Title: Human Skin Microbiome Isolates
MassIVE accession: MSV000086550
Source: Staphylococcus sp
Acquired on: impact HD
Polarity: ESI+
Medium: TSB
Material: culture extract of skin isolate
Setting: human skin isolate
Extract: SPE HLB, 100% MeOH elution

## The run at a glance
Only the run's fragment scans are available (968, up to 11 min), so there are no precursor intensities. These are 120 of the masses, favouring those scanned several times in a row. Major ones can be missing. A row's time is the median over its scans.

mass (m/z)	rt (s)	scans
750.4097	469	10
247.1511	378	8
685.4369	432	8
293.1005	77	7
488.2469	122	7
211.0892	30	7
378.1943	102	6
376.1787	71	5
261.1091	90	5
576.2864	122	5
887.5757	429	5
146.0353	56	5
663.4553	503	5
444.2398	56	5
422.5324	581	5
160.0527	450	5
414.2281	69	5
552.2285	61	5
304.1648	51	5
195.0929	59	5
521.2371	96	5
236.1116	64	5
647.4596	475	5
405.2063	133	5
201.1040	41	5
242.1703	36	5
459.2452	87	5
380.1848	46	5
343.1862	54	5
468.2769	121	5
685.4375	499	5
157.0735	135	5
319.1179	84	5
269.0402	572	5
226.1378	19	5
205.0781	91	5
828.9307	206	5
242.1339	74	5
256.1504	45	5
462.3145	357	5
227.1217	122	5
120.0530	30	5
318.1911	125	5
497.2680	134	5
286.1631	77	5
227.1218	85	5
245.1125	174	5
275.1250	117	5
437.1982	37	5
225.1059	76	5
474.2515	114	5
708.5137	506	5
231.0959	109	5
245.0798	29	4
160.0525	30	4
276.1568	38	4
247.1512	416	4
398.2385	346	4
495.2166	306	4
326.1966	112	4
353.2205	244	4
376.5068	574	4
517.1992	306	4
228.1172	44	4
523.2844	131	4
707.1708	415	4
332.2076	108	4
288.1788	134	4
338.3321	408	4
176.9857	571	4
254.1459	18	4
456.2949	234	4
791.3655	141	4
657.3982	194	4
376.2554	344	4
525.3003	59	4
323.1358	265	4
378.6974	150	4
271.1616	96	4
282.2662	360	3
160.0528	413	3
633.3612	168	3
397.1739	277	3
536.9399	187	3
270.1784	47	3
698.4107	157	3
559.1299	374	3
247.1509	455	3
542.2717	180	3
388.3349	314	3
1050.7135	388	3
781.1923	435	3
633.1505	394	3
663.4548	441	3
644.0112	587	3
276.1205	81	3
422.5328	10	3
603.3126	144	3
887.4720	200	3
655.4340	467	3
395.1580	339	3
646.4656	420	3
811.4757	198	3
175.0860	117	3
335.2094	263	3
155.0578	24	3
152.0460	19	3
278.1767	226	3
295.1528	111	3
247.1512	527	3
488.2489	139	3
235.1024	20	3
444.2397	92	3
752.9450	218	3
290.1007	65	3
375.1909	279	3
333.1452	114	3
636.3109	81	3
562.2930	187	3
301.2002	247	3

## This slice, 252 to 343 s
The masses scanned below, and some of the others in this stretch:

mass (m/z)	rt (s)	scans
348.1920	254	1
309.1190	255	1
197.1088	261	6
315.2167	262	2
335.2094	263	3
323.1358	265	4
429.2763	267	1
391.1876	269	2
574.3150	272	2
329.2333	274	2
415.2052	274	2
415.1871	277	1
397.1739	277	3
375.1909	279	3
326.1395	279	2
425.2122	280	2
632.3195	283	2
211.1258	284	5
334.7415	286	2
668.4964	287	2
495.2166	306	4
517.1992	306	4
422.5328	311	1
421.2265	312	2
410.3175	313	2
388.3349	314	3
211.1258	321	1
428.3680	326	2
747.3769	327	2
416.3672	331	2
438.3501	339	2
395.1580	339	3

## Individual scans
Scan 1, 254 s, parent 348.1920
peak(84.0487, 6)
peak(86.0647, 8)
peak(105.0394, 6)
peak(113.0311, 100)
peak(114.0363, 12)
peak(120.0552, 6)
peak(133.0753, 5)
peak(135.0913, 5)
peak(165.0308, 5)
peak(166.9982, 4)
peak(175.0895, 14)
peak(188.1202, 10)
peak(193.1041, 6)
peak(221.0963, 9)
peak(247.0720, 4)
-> Ion formula probably C18H26N3O4+. Another ion of the same compound would help confirm this. Much of the strong signal is not assigned to this ion.

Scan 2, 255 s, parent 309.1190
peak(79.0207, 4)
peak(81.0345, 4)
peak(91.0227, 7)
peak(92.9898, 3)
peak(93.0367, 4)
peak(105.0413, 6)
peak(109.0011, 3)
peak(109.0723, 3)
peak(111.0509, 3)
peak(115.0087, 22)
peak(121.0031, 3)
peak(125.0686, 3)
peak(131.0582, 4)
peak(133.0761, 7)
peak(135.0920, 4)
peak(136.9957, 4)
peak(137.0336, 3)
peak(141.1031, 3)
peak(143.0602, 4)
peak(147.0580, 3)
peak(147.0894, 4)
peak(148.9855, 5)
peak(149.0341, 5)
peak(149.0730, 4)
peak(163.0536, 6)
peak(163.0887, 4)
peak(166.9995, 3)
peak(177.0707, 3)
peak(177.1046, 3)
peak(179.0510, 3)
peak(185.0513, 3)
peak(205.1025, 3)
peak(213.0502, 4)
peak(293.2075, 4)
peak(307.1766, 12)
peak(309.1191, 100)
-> Small ions: 149.0341 C7H5N2O2+, 143.0602 C9H7N2+, 135.0920 C8H11N2+, 133.0761 C8H9N2+.

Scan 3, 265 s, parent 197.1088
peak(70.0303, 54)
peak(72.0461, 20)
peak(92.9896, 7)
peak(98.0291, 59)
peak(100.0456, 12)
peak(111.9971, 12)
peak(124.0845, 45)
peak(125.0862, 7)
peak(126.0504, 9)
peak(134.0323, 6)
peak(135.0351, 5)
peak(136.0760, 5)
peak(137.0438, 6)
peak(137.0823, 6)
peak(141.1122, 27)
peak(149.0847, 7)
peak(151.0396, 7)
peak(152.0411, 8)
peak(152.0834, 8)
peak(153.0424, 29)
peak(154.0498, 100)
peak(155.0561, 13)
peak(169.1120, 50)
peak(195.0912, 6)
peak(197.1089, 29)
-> No annotation.

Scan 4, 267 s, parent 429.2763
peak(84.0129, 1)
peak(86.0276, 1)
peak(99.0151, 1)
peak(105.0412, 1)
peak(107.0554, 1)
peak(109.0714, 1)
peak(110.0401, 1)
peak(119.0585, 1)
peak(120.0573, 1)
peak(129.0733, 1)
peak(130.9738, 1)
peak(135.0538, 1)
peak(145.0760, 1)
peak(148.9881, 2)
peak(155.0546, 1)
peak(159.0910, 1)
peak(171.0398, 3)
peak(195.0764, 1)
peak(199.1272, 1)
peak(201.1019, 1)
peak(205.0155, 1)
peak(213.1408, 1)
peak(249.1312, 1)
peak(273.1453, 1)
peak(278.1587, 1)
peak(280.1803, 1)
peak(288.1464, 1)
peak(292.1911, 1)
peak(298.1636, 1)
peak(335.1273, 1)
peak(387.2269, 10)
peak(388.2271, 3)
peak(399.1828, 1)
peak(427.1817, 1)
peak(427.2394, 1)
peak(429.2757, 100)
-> Small ions: 171.0398 C6H7N2O4+, 145.0760 C9H9N2+.

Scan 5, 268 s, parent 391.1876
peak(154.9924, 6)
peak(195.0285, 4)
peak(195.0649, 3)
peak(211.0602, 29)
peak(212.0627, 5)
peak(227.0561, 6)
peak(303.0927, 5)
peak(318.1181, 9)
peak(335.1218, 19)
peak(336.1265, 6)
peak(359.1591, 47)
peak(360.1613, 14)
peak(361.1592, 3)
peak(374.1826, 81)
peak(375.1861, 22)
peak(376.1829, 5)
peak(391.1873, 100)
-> Tentative formulas, best first: C20H27N2O6+ 0.10.

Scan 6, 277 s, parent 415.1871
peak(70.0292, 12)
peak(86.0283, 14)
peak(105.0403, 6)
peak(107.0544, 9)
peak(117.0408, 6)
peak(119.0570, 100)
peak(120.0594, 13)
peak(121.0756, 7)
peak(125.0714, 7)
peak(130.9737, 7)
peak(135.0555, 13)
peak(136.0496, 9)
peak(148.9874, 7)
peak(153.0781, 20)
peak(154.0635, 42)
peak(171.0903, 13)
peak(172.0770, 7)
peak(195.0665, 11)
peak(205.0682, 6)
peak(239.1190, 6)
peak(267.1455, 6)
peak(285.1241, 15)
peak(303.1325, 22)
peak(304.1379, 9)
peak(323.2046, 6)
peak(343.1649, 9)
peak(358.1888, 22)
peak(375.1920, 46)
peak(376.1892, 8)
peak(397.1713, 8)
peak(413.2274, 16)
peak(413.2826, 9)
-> Ion formula probably C22H27N2O6+. Estimated probability 0.54.
Assigned peaks:
- 70.0292: C3H4NO+
- 121.0756: C7H9N2+
- 125.0714: C6H9N2O+
- 135.0555: C7H7N2O+
- 153.0781: C8H11NO2+•
- 285.1241: C16H17N2O3+
- 343.1649: C19H23N2O4+ loss of C3H4O2
- 358.1888: C20H26N2O4+•

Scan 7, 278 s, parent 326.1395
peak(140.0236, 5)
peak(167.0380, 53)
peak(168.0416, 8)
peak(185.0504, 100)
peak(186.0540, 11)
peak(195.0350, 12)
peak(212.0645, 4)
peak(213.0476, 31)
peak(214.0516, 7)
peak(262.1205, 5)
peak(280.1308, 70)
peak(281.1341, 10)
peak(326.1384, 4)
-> Ion formula probably C19H20NO4+. Much of the strong signal is not assigned to this ion.

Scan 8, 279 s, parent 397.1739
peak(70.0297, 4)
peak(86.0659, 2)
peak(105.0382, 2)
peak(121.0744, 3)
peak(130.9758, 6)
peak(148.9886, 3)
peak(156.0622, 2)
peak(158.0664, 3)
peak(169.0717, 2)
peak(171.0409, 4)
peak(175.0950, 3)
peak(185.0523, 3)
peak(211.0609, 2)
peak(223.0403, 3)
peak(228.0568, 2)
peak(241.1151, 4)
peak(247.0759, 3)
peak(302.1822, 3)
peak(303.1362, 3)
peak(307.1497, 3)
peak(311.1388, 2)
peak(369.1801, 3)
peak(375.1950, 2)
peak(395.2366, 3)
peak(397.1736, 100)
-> Ion formula probably C20H26N2NaO5+. A better scan would help confirm this.

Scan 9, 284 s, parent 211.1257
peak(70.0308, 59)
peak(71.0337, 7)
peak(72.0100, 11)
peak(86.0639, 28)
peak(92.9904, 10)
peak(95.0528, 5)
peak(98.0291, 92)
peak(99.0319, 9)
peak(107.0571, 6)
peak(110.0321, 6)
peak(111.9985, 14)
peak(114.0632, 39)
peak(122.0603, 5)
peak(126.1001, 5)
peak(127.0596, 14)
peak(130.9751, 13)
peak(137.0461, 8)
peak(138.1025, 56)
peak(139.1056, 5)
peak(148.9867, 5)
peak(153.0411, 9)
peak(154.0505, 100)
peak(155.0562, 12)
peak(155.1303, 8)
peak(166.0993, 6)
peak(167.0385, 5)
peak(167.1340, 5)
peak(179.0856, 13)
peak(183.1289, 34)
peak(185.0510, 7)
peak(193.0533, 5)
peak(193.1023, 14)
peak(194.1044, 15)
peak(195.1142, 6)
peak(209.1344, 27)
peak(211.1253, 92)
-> No annotation.

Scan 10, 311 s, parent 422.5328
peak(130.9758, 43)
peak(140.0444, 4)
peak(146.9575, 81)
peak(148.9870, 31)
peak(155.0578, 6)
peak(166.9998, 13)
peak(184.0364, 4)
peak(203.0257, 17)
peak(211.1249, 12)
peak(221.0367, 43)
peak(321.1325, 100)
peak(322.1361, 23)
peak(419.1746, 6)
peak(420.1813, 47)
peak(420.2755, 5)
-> Likely inorganic or metal-containing ion. A better scan would help confirm this. Estimated probability 0.78.

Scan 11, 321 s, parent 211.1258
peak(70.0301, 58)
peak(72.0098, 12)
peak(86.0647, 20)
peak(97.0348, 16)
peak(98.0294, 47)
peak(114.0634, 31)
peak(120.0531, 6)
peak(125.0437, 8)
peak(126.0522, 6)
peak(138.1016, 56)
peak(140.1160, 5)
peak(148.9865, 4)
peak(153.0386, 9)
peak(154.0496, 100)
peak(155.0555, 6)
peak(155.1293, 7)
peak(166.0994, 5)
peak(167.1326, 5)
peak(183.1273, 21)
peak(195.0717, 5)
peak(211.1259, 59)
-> No annotation.

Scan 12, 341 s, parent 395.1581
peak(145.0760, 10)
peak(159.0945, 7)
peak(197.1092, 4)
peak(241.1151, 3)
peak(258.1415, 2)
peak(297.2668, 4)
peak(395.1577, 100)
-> Ion formula probably C20H24N2NaO5+. A better scan would help confirm this.

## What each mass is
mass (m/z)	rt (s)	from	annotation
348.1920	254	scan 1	tentatively C18H26N3O4+ (the spectrum may be mixed)
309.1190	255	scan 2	unassigned
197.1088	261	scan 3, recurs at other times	unassigned (perhaps background, or a peak's tail)
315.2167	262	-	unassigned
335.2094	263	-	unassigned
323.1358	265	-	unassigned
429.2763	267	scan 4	unassigned
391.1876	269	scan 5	unassigned
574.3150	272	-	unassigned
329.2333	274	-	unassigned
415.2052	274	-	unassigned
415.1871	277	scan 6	tentatively C22H27N2O6+
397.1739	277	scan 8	tentatively C20H26N2NaO5+
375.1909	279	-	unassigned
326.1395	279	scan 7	tentatively C19H20NO4+ (the spectrum may be mixed)
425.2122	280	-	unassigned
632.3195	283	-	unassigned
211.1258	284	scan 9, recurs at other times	unassigned (perhaps background, or a peak's tail)
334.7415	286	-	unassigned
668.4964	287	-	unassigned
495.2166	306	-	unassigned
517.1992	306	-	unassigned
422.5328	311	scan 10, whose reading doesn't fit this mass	unassigned
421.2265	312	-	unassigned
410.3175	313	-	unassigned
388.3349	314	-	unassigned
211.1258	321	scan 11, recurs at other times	unassigned (perhaps background, or a peak's tail)
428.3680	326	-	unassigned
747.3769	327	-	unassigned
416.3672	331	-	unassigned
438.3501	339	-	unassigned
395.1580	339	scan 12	tentatively C20H24N2NaO5+